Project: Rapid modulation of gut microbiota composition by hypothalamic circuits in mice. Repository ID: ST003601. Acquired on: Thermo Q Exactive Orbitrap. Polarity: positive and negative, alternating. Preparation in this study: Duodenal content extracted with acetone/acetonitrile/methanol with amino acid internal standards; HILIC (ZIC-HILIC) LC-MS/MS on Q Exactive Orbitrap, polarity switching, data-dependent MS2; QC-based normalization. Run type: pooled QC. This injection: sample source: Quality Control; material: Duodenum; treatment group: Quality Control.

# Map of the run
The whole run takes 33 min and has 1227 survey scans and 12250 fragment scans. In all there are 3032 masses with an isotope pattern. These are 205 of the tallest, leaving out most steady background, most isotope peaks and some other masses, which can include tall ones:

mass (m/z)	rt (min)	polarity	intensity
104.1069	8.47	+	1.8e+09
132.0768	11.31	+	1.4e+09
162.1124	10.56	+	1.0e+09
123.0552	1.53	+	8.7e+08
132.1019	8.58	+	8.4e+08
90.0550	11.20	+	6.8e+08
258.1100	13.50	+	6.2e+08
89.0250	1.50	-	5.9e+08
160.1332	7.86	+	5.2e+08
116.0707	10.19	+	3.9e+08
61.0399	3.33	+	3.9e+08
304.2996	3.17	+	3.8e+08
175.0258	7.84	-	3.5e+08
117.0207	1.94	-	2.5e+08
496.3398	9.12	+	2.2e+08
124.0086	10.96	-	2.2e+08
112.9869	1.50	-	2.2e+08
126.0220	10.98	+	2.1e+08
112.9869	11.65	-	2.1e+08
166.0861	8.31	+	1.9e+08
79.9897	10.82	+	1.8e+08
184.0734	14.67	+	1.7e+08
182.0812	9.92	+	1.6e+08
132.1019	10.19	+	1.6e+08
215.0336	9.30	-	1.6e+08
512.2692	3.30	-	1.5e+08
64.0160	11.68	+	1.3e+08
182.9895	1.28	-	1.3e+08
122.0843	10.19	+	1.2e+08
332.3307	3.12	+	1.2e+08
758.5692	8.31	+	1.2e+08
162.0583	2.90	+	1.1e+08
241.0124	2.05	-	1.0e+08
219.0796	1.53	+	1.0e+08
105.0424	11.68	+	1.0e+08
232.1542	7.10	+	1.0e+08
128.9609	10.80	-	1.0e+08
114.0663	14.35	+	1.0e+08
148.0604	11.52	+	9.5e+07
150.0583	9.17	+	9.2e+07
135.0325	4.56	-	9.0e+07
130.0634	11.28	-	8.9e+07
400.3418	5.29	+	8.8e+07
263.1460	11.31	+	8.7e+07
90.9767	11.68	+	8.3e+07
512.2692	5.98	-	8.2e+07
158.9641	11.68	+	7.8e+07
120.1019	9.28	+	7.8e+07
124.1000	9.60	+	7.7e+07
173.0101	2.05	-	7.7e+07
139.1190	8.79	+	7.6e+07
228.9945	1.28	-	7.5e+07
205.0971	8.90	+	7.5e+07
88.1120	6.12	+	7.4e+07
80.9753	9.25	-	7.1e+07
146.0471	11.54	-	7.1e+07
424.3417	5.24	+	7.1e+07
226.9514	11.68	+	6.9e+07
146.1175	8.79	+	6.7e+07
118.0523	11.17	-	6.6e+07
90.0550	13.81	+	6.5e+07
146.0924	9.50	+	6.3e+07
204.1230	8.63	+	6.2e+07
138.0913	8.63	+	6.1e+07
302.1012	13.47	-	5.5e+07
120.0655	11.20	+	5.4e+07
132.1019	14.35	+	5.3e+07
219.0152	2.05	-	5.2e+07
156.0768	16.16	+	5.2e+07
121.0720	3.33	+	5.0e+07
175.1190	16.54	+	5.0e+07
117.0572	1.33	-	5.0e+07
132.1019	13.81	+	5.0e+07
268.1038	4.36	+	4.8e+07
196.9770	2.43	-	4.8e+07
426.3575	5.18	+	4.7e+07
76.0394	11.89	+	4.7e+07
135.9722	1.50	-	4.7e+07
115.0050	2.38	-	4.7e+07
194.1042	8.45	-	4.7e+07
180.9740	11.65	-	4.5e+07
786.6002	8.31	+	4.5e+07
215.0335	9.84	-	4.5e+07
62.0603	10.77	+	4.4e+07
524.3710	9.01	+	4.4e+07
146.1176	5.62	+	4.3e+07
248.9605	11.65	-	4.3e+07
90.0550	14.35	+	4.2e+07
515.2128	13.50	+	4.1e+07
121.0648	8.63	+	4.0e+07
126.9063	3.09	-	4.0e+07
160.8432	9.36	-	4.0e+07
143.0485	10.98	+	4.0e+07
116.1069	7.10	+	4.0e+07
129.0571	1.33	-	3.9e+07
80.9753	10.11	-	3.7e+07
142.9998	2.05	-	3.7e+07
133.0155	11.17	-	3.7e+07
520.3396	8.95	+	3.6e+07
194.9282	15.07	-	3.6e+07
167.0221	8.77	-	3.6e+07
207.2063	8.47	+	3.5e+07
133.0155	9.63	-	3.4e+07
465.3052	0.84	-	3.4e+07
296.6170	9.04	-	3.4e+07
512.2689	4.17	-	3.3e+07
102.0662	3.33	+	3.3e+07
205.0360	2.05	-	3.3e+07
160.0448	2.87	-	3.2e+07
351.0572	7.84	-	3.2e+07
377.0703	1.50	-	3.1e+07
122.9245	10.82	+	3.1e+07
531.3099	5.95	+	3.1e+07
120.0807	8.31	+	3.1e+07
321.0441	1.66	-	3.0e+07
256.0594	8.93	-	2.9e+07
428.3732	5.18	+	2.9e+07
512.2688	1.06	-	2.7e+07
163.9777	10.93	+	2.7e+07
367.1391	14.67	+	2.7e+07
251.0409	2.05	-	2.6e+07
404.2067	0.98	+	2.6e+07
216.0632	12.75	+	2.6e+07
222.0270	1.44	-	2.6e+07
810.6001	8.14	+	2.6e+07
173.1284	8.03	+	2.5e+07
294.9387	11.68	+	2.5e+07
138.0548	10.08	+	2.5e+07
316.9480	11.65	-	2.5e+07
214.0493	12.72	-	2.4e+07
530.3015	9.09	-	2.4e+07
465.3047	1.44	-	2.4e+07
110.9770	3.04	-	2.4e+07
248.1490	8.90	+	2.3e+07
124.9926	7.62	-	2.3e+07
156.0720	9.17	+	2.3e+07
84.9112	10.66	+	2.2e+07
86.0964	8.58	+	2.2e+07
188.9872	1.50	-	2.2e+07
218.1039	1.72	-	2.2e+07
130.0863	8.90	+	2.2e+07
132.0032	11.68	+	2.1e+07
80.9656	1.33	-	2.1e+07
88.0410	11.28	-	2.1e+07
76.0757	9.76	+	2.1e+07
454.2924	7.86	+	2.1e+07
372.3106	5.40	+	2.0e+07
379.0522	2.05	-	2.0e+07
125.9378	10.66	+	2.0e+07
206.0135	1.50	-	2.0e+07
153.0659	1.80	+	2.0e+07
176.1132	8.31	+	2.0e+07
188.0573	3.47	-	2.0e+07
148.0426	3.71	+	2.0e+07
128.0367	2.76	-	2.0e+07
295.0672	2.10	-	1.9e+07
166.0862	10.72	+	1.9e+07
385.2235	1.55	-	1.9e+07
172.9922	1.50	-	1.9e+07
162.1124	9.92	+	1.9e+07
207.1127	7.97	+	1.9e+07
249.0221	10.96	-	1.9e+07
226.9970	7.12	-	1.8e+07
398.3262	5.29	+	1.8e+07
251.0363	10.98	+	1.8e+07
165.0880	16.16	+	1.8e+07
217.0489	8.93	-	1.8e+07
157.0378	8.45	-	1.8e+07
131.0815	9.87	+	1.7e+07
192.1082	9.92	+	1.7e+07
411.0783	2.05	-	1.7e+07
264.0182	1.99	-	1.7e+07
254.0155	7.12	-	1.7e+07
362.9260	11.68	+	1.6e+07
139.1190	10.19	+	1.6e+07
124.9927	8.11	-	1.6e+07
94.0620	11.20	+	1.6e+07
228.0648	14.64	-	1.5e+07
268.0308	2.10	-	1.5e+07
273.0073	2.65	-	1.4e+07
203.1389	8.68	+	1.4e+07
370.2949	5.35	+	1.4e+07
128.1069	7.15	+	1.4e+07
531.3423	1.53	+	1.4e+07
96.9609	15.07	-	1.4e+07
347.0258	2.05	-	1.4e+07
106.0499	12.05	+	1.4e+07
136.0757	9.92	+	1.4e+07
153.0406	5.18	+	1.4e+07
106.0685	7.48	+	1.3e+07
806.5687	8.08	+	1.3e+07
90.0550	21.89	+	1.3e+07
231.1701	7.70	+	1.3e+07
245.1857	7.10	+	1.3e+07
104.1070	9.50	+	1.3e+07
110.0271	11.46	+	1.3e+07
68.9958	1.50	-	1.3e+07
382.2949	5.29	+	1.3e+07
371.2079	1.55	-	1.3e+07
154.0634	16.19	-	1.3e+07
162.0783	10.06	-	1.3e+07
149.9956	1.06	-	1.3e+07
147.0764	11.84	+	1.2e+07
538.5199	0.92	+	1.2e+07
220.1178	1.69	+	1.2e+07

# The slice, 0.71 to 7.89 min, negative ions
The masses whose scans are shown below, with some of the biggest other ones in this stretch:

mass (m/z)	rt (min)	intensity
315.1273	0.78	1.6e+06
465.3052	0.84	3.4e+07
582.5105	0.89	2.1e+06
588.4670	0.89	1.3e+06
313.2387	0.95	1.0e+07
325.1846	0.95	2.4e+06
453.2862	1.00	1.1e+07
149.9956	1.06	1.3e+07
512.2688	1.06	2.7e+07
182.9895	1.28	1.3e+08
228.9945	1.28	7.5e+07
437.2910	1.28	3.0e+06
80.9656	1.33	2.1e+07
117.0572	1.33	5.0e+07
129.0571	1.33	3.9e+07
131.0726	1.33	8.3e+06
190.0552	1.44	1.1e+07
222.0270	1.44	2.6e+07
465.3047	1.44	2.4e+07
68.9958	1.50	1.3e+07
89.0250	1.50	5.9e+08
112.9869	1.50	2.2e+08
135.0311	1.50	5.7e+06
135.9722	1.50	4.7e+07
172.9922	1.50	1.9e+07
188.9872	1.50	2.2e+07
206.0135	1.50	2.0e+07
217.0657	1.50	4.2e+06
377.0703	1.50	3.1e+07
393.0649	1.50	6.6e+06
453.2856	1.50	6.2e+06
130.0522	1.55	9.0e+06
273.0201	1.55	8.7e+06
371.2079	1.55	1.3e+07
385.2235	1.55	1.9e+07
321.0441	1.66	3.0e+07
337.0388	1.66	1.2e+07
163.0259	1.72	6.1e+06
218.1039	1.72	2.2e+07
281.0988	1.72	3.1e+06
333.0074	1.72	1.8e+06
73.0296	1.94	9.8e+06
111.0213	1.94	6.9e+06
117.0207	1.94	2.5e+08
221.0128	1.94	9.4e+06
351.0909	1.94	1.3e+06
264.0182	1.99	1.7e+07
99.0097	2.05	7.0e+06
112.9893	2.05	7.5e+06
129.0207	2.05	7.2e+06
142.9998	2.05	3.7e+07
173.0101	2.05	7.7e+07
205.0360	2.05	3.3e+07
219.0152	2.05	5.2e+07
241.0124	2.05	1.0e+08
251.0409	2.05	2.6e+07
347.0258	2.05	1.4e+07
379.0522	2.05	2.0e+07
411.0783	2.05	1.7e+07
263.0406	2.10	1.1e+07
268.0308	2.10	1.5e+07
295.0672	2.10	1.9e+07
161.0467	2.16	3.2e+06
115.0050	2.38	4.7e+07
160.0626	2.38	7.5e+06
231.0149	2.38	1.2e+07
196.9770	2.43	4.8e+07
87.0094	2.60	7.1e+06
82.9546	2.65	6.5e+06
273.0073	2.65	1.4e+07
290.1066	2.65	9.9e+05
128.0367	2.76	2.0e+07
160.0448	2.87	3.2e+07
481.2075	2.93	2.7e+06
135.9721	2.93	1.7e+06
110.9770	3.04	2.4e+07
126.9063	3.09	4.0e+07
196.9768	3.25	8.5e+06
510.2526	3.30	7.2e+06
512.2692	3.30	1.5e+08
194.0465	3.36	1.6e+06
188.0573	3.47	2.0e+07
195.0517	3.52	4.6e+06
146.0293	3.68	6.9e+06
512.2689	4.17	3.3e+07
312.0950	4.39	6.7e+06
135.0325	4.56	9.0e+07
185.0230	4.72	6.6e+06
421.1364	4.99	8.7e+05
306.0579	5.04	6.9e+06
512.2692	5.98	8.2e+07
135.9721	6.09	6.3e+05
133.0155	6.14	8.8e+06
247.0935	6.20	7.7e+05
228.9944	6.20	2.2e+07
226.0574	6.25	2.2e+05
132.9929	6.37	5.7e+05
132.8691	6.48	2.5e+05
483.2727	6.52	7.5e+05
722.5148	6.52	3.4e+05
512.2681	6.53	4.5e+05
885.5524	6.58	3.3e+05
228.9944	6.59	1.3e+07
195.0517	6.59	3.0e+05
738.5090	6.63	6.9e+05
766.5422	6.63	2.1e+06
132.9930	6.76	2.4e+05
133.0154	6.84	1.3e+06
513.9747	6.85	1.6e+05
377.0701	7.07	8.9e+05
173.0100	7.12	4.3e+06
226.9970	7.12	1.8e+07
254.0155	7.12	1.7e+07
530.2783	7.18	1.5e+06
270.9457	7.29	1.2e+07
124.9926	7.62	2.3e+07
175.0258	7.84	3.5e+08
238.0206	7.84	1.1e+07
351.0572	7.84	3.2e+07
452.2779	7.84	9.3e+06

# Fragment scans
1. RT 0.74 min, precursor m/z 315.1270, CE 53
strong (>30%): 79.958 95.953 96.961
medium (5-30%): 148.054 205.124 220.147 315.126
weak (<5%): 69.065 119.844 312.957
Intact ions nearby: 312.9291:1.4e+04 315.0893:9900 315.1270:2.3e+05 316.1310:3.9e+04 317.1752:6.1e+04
C15H23O5S-; most likely C15H24O5S as [M-H]-. No structure assigned. Estimated probability 0.98.
Fragment ions:
m/z 96.961 HO4S-
m/z 205.124 C13H17O2-
m/z 315.126 precursor

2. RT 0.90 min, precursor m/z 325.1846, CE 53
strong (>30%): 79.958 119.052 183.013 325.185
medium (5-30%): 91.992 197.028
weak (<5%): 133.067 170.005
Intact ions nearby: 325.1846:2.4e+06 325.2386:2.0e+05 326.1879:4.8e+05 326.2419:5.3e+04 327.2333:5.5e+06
C18H29O3S-; most likely C18H30O3S as [M-H]-. No structure assigned. Estimated probability 0.98.
Fragment ions:
m/z 183.013 C8H7O3S-
m/z 197.028 C9H9O3S-
m/z 325.185 precursor
Structure candidates for C18H30O3S [M-H]-, most likely first:
4-dodecan-3-ylbenzenesulfonic acid, CCCCCCCCCC(CC)c1ccc(S(=O)(=O)O)cc1 14%
2-dodecan-3-ylbenzenesulfonic acid, CCCCCCCCCC(CC)c1ccccc1S(=O)(=O)O 5%
4-dodecan-2-ylbenzenesulfonic acid, CCCCCCCCCCC(C)c1ccc(S(=O)(=O)O)cc1 5%
something else 76%

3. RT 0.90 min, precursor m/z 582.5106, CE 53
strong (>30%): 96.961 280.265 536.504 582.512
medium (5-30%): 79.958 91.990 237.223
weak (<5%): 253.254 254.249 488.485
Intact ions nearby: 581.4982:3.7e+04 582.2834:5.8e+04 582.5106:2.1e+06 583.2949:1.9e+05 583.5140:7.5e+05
Ion formula C35H68NO5-; adduct and structure open. Estimated probability 1.00. Class: Sphingolipids.
Fragment ions:
m/z 237.223 C16H29O-
m/z 253.254 C17H33O-
m/z 254.249 C16H32NO-
m/z 280.265 C18H34NO-
m/z 488.485 C33H62NO- loss of C2H6O4
m/z 536.504 C34H66NO3- loss of CH2O2
m/z 582.512 precursor

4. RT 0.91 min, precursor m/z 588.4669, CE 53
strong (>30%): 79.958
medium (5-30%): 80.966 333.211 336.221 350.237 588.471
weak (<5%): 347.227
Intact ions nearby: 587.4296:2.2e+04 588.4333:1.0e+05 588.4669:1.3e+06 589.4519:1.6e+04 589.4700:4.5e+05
C33H66NO5S-; most likely C33H67NO5S as [M-H]-. No structure assigned. Estimated probability 0.98.
Fragment ions:
m/z 80.966 HO3S-
m/z 333.211 C17H33O4S-
m/z 336.221 C16H34NO4S-
m/z 350.237 C17H36NO4S-
m/z 588.471 precursor
Structure candidates for C33H67NO5S [M-H]-, most likely first:
3-hydroxy-2-(pentadecanoylamino)octadecane-1-sulfonic acid, CCCCCCCCCCCCCCCC(O)C(CS(=O)(=O)O)NC(=O)CCCCCCCCCCCCCC 7%
2-(hexadecanoylamino)-3-hydroxyheptadecane-1-sulfonic acid, CCCCCCCCCCCCCCCC(=O)NC(CS(=O)(=O)O)C(O)CCCCCCCCCCCCCC 4%
something else 89%

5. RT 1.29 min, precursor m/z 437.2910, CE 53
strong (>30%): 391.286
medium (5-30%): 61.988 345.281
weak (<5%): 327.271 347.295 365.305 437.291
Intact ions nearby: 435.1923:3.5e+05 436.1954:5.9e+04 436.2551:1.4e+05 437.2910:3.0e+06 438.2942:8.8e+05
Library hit: Deoxycholic acid; C24H40O4; [M+HCOO]-; C1CC2CC(O)CCC2(C)C2CC(O)C3(C)C(C(C)CCC(=O)O)CCC3C12. Could also be Isodeoxycholic acid (CC(CCC(=O)O)C1CCC2C3C(O)CC4CCCCC4(C)C3CC(O)C12C).
Fragment ions:
m/z 345.281 C23H37O2- loss of C2H4O4
m/z 347.295 C23H39O2- loss of C2H2O4
m/z 391.286 C24H39O4- loss of CH2O2
m/z 437.291 precursor

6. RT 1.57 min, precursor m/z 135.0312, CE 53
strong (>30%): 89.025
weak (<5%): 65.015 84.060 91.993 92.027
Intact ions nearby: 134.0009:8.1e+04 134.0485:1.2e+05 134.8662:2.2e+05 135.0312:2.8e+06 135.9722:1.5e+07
Best ion formula, uncertain: C5H3N4O-. This spectrum alone may not be enough to confirm it.

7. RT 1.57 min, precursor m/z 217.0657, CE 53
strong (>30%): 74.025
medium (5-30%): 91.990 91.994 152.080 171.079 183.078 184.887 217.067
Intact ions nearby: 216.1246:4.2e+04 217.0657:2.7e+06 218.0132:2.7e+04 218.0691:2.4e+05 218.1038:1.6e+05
C8H13N2O3S-; most likely C8H14N2O3S as [M-H]-. No structure assigned. Estimated probability 0.96. Class: Carboxylic acids and derivatives.
Fragment ions:
m/z 74.025 C2H4NO2-
m/z 183.078 C8H11N2O3- loss of H2S
m/z 217.067 precursor
Structure candidates for C8H14N2O3S [M-H]-, most likely first:
CC1(C)SCNC1C(=O)NCC(=O)O (in silico) 15%
something else 85%

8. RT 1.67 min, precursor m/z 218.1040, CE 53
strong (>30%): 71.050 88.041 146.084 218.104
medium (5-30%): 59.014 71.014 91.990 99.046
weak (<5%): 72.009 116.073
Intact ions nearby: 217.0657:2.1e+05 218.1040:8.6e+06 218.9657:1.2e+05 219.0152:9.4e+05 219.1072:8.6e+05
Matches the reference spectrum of pantothenic acid. Formula C9H17NO5, ion [M-H]-, structure CC(C)(CO)C(O)C(=O)NCCC(=O)O.
Fragment ions:
m/z 59.014 C2H3O2- acetate or sugar cross-ring ion
m/z 71.014 C3H3O2-
m/z 71.050 C4H7O- (piece *C(C)(C)CO)
m/z 72.009 C2H2NO2-
m/z 88.041 C3H6NO2-
m/z 99.046 C5H7O2-
m/z 218.104 precursor

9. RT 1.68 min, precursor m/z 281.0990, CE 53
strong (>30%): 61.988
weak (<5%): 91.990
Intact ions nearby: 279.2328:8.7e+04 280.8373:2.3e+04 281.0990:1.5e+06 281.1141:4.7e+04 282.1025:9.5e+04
Comes out with scan 8, and the two masses fit one molecule, C9H17NO5, as [M-H]- there and [M+NO3]- here. The ion is then C9H17N2O8-.

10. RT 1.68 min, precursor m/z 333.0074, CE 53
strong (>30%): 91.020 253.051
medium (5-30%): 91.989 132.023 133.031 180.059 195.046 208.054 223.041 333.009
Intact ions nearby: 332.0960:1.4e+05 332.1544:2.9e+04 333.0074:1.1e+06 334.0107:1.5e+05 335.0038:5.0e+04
C15H9O7S-; most likely C15H10O7S as [M-H]-. No structure assigned. Estimated probability 0.99. Class: Isoflavonoids.
Fragment ions:
m/z 133.031 C8H5O2-
m/z 195.046 C13H7O2-
m/z 253.051 C15H9O4- loss of SO3
m/z 333.009 precursor
Structure candidates for C15H10O7S [M-H]-, most likely first:
[3-(4-hydroxyphenyl)-4-oxochromen-7-yl] hydrogen sulfate, O=c1c(-c2ccc(O)cc2)coc2cc(OS(=O)(=O)O)ccc12 6%
Daidzein 4'-sulfate, O=c1c(-c2ccc(OS(=O)(=O)O)cc2)coc2cc(O)ccc12 6%
something else 88%

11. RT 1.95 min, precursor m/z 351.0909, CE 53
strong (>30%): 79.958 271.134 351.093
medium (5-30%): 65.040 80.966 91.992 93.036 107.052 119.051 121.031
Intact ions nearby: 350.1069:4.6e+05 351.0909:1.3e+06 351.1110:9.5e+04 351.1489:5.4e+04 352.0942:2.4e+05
C17H19O6S-; most likely C17H20O6S as [M-H]-. No structure assigned. Estimated probability 0.96.
Fragment ions:
m/z 65.040 C5H5-
m/z 80.966 HO3S-
m/z 271.134 C17H19O3- loss of SO3
m/z 351.093 precursor

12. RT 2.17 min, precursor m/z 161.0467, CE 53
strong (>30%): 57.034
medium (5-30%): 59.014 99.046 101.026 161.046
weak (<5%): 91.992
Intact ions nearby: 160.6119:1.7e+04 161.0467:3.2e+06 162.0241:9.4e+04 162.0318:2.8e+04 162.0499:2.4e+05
C6H9O5-; most likely C6H10O5 as [M-H]-. No structure assigned. Estimated probability 0.90.
Fragment ions:
m/z 57.034 C3H5O-
m/z 59.014 C2H3O2-
m/z 99.046 C5H7O2- loss of CH2O3
m/z 161.046 precursor
Structure candidates for C6H10O5 [M-H]-, most likely first:
Meglutol, CC(O)(CC(=O)O)CC(=O)O 31%
3-Hydroxyadipic acid, O=C(O)CCC(O)CC(=O)O 4%
something else 65%

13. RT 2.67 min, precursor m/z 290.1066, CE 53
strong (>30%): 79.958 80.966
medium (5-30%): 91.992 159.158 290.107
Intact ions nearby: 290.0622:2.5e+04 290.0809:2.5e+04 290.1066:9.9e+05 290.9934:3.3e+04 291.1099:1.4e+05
Ion formula C12H20NO5S-; adduct and structure open. Estimated probability 0.91.
Fragment ions:
m/z 80.966 HO3S-
m/z 290.107 precursor

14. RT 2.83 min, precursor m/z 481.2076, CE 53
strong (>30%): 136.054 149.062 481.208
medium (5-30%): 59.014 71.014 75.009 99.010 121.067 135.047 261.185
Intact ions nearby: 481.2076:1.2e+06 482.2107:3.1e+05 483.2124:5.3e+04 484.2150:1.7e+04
C24H33O10-; most likely C24H34O10 as [M-H]-. No structure assigned. Estimated probability 0.97.
Fragment ions:
m/z 59.014 C2H3O2-
m/z 71.014 C3H3O2-
m/z 75.009 C2H3O3-
m/z 149.062 C9H9O2-
m/z 261.185 C17H25O2-
m/z 481.208 precursor

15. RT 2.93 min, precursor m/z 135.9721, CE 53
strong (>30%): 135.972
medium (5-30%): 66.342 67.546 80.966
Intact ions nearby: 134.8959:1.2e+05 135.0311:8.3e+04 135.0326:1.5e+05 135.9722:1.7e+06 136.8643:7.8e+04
Reads as inorganic or metal-containing ion. This scan alone may not settle the call. Estimated probability 0.78.

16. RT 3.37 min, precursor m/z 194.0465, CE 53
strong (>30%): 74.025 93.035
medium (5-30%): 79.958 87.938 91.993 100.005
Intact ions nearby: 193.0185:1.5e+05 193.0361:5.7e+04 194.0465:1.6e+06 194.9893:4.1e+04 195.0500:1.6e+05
[M-H]- of C9H9NO4: 4-Hydroxyhippuric acid, O=C(O)CNC(=O)c1ccc(O)cc1. Estimated probability 0.93. Class: Carboxylic acids and derivatives.
Fragment ions:
m/z 74.025 C2H4NO2- glycinate
m/z 93.035 C6H5O- (piece *c1ccc(O)cc1)
m/z 100.005 C3H2NO3- loss of C6H6O
Structure candidates for C9H9NO4 [M-H]-, most likely first:
4-Hydroxyhippuric acid, O=C(O)CNC(=O)c1ccc(O)cc1 93%
something else 7%

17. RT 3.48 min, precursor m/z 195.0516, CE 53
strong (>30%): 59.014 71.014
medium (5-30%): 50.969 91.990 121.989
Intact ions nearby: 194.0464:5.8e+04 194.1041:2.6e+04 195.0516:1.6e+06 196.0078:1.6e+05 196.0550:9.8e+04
Best ion formula, uncertain: C6H11O7-. This ion alone may not settle the call. Estimated probability 0.50.
Fragment ions:
m/z 59.014 C2H3O2-
m/z 71.014 C3H3O2-

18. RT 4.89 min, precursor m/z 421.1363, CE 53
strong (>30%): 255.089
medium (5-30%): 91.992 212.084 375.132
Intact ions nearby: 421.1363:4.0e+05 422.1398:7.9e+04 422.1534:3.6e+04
Ion formula C18H21N4O8-; adduct and structure open. Estimated probability 0.99. Class: Pteridines and derivatives.
Fragment ions:
m/z 212.084 C12H10N3O-
m/z 255.089 C13H11N4O2-
m/z 375.132 C17H19N4O6- loss of CH2O2

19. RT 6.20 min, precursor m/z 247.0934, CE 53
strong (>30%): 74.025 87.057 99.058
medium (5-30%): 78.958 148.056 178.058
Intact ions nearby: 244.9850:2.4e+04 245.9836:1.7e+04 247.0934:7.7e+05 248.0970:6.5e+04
Ion formula C9H15N2O6-; adduct and structure open. Estimated probability 0.98. Class: Carboxylic acids and derivatives.
Fragment ions:
m/z 74.025 C2H4NO2-
m/z 87.057 C3H7N2O-

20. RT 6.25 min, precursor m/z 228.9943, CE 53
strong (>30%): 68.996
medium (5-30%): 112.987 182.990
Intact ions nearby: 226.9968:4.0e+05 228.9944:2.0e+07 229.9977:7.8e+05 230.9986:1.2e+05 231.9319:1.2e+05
Best ion formula, uncertain: C4H3F6O4-. Estimated probability 0.84.
Fragment ions:
m/z 68.996 CF3-
m/z 182.990 C3HF6O2- loss of CH2O2

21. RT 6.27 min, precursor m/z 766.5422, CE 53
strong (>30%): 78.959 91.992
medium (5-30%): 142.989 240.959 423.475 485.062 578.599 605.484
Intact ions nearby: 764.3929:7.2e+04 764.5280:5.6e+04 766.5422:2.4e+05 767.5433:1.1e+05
Best ion formula, uncertain: C43H77NO8P-. This scan alone may not settle the call.

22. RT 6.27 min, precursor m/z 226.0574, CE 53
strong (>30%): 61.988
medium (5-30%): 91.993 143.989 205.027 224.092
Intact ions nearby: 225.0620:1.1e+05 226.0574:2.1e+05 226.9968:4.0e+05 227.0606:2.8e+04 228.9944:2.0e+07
Formula candidates: C6H12NO8-, score 0.16. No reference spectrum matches.

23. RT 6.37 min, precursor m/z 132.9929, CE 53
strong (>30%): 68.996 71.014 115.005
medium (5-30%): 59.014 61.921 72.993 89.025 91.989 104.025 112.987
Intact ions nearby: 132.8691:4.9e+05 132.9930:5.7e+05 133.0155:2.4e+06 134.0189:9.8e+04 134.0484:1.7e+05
Small ions: 71.014 C3H3O2-, 59.014 C2H3O2-. No confident formula. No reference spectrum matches. The spectrum may be mixed.

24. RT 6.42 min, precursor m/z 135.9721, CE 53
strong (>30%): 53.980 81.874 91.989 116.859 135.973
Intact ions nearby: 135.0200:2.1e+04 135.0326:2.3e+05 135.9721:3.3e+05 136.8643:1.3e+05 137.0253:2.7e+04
Reads as inorganic or metal-containing ion. Estimated probability 0.65.

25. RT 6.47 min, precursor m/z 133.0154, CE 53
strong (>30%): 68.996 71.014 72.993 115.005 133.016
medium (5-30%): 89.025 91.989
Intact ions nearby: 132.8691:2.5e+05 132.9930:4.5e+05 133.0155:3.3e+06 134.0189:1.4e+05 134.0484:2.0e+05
Best ion formula, uncertain: C5HN4O-. This scan alone may not settle the call.

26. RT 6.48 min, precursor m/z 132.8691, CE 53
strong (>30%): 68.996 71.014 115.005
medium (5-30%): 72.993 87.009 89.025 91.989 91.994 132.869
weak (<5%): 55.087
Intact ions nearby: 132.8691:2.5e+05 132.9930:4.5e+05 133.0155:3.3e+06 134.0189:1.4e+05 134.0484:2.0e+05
No confident formula. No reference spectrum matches. The spectrum may be mixed.

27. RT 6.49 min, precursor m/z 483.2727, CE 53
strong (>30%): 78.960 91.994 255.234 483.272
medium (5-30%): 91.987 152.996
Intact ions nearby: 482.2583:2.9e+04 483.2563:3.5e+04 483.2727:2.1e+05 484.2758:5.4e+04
A weak lead: LPG 16:0, C22H45O9P, [M-H]-. This scan alone may not settle the call. Estimated probability 0.52.
Fragment ions:
m/z 78.960 O3P-
m/z 152.996 C3H6O5P-
m/z 255.234 C16H31O2-
m/z 483.272 precursor

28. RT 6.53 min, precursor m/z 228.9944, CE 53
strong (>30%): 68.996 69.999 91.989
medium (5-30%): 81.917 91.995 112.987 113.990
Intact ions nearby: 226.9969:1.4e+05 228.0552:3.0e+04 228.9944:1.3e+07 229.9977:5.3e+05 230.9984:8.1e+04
Ion formula C4H3F6O4-; adduct and structure open. This scan alone may not settle the call. Some main peaks are unassigned, so the spectrum may be mixed.

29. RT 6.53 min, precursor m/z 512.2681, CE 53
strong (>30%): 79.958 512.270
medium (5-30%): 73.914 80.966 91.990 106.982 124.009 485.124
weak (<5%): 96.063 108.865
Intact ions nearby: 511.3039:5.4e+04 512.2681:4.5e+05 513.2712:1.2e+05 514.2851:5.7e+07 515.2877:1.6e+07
Formula candidates: C26H42NO7S-, score 0.09. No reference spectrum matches.

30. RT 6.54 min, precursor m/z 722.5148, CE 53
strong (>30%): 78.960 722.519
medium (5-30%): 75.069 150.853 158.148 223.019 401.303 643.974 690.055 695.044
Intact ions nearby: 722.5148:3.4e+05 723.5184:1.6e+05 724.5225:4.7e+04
Formula candidates: C41H73NO7P-, score 0.13. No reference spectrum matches.

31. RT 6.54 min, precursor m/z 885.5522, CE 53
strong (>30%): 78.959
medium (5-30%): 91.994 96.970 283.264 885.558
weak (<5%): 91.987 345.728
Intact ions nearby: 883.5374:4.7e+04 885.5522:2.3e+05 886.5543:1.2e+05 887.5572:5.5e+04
Probably PI 38:4, C47H83O13P, as [M-H]-. Estimated probability 0.80.
Fragment ions:
m/z 78.959 O3P-
m/z 96.970 H2O4P-
m/z 283.264 C18H35O2-
m/z 885.558 precursor

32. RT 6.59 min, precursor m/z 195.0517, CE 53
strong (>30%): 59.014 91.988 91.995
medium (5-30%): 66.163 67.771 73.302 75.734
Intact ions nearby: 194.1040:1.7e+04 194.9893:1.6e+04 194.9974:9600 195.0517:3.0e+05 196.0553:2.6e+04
Best ion formula, uncertain: C6H11O7-. This scan alone may not settle the call. Some main peaks are unassigned, so the spectrum may be mixed.

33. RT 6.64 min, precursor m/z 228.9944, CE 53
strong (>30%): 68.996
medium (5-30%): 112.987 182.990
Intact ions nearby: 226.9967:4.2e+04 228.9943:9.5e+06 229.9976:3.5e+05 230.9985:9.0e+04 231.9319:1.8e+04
Best ion formula, uncertain: C4H3F6O4-. Estimated probability 0.84.
Fragment ions:
m/z 68.996 CF3-
m/z 182.990 C3HF6O2- loss of CH2O2

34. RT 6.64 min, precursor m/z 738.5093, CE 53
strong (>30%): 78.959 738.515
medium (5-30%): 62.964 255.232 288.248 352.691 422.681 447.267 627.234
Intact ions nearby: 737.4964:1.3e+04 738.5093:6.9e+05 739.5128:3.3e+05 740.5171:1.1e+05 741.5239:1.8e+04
Best ion formula, uncertain: C41H73NO8P-. This scan alone may not settle the call. Estimated probability 0.69.
Fragment ions:
m/z 78.959 O3P-
m/z 255.232 C16H31O2-
m/z 447.267 C26H40O4P-
m/z 738.515 precursor

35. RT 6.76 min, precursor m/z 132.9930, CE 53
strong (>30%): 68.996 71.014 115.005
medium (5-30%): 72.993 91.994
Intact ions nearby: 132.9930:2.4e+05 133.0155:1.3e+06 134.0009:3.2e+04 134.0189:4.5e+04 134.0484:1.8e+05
Small ions: 71.014 C3H3O2-. No confident formula. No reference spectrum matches. The spectrum may be mixed.

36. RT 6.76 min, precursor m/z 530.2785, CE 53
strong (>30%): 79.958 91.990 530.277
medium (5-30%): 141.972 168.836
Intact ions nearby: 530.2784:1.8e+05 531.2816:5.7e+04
C26H44NO8S-; most likely C26H45NO8S as [M-H]-. No structure assigned. Estimated probability 0.77. Class: Steroids and steroid derivatives. This scan alone may not settle the call.

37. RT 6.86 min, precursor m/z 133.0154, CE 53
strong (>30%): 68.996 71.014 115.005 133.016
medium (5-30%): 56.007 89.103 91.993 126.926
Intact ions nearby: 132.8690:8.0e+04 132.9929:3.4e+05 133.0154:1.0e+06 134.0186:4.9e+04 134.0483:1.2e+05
Best ion formula, uncertain: C5HN4O-. This scan alone may not settle the call.

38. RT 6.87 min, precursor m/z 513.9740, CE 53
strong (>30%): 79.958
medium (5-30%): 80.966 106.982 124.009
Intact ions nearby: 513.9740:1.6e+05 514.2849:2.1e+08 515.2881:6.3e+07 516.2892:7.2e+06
Reads as inorganic or metal-containing ion. Estimated probability 0.80. The spectrum may be mixed.

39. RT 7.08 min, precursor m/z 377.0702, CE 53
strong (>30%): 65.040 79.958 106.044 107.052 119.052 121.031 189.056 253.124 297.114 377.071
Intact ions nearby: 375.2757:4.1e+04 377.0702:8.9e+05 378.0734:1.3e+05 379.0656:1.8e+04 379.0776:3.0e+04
C18H17O7S-; most likely C18H18O7S as [M-H]-. No structure assigned. Estimated probability 0.95. Class: Furanoid lignans.
Fragment ions:
m/z 65.040 C5H5-
m/z 189.056 C11H9O3-
m/z 253.124 C17H17O2-
m/z 297.114 C18H17O4- loss of SO3
m/z 377.071 precursor

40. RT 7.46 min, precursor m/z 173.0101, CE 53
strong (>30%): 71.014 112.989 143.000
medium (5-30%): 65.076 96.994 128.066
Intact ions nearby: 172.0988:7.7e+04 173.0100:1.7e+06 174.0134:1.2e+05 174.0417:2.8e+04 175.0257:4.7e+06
Ion formula C6H5O6-; adduct and structure open.

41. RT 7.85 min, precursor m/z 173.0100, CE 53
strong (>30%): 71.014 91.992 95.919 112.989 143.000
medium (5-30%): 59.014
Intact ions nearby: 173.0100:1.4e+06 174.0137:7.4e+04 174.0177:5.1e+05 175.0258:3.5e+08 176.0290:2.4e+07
Ion formula C6H5O6-; adduct and structure open. Estimated probability 0.91.
Fragment ions:
m/z 59.014 C2H3O2-
m/z 71.014 C3H3O2-
m/z 143.000 C5H3O5- loss of CH2O

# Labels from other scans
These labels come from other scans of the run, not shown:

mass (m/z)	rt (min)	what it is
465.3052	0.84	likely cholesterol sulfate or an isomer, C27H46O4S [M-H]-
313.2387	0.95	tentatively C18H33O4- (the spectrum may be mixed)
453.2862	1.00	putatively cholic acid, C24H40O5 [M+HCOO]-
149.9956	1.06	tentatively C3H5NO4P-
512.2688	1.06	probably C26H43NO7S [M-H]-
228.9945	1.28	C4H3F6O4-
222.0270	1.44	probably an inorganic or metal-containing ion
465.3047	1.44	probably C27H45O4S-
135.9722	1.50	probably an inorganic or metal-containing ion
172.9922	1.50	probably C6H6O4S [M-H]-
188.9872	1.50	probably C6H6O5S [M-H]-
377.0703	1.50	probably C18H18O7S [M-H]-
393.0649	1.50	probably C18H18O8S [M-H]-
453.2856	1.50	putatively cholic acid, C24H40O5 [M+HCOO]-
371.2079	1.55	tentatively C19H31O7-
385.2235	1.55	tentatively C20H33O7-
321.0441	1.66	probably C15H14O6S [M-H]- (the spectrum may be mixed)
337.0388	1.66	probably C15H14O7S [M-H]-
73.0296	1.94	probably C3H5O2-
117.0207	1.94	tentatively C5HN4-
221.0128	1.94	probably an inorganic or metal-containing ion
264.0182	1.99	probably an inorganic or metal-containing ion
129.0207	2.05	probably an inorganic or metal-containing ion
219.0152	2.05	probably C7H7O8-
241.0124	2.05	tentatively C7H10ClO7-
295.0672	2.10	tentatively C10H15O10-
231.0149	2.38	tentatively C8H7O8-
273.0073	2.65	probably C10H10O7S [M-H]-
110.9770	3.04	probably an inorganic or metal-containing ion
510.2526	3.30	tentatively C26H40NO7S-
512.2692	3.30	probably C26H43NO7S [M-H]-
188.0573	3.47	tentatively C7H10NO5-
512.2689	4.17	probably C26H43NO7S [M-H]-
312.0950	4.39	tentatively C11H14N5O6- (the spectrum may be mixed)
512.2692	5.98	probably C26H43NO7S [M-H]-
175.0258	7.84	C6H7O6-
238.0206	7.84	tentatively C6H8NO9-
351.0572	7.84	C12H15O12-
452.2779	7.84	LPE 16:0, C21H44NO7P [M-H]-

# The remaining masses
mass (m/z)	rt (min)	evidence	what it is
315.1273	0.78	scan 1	probably C15H24O5S [M-H]-
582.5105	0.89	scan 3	C35H68NO5-
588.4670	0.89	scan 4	probably C33H67NO5S [M-H]-
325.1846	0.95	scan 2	probably C18H30O3S [M-H]-
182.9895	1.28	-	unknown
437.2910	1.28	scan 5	putatively Deoxycholic acid or an isomer, C24H40O4 [M+HCOO]-
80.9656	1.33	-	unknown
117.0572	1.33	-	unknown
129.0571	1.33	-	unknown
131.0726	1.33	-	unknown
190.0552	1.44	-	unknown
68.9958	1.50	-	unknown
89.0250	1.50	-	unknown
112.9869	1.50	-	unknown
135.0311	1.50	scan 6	tentatively C5H3N4O-
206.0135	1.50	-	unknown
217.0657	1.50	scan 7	probably C8H14N2O3S [M-H]-
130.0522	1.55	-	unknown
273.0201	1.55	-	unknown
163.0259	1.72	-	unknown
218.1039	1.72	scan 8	putatively pantothenic acid, C9H17NO5 [M-H]-
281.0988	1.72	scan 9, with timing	probably [M+NO3]- of the molecule that gives 218.1039 (putatively pantothenic acid)
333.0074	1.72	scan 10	probably C15H10O7S [M-H]-
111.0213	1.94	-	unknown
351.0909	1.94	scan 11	probably C17H20O6S [M-H]-
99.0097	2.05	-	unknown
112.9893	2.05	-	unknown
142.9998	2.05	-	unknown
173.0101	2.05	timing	probably [M-H]- of the molecule that gives 219.0152 (C6H6O6)
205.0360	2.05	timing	probably [M-H]- of the molecule that gives 241.0124 (tentatively C7H10O7)
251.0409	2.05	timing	probably [M+HCOO]- of the molecule that gives 241.0124 (tentatively C7H10O7)
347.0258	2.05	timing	probably [2M-H]- of the molecule that gives 219.0152 (C6H6O6)
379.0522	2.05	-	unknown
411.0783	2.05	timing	probably [2M-H]- of the molecule that gives 241.0124 (tentatively C7H10O7)
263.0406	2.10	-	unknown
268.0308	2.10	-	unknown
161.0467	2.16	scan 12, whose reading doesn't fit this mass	unknown
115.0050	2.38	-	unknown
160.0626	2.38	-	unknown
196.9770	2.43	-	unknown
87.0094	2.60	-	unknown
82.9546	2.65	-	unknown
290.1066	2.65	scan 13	C12H20NO5S-
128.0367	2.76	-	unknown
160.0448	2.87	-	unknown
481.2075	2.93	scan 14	probably C24H34O10 [M-H]-
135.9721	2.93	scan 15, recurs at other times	probably an inorganic or metal-containing ion (perhaps background, or a peak's tail)
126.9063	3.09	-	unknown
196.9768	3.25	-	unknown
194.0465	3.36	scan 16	4-Hydroxyhippuric acid, C9H9NO4 [M-H]-
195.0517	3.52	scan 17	tentatively C6H11O7-
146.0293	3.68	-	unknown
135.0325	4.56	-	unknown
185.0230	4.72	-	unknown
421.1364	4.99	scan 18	C18H21N4O8-
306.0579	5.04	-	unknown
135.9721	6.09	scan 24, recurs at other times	probably an inorganic or metal-containing ion (perhaps background, or a peak's tail)
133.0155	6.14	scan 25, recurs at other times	tentatively C5HN4O- (perhaps background, or a peak's tail)
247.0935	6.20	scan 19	C9H15N2O6-
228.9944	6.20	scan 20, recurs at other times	tentatively C4H3F6O4- (perhaps background, or a peak's tail)
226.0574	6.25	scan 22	unknown
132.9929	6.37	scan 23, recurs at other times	unknown (perhaps background, or a peak's tail)
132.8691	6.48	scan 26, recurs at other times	unknown (perhaps background, or a peak's tail)
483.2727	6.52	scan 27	tentatively LPG 16:0, C22H45O9P [M-H]-
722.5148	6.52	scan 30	unknown
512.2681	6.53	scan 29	unknown
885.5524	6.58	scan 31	likely PI 38:4, C47H83O13P [M-H]-
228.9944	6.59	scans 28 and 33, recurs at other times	probably C4H3F6O4- (the spectrum may be mixed) (perhaps background, or a peak's tail)
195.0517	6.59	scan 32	tentatively C6H11O7- (the spectrum may be mixed)
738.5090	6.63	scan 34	tentatively C41H73NO8P-
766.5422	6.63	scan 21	tentatively C43H77NO8P-
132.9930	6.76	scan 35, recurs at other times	unknown (perhaps background, or a peak's tail)
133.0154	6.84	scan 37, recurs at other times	tentatively C5HN4O- (perhaps background, or a peak's tail)
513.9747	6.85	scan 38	probably an inorganic or metal-containing ion
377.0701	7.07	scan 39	probably C18H18O7S [M-H]-
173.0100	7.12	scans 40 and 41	probably C6H5O6-
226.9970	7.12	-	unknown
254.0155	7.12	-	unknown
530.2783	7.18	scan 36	probably C26H45NO8S [M-H]-
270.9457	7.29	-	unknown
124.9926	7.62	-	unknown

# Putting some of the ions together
- At 1.72 min, 2 masses probably come from one molecule, putatively pantothenic acid (C9H17NO5): 218.1039 [M-H]- and 281.0988 [M+NO3]-.
- At 2.05 min, 4 masses probably come from one molecule, C7H10O7: 241.0124 [M+Cl]-, 205.0360 [M-H]-, 251.0409 [M+HCOO]- and 411.0783 [2M-H]-.
- At 2.05 min, 3 masses probably come from one molecule, C6H6O6: 219.0152 [M+HCOO]-, 173.0101 [M-H]- and 347.0258 [2M-H]-.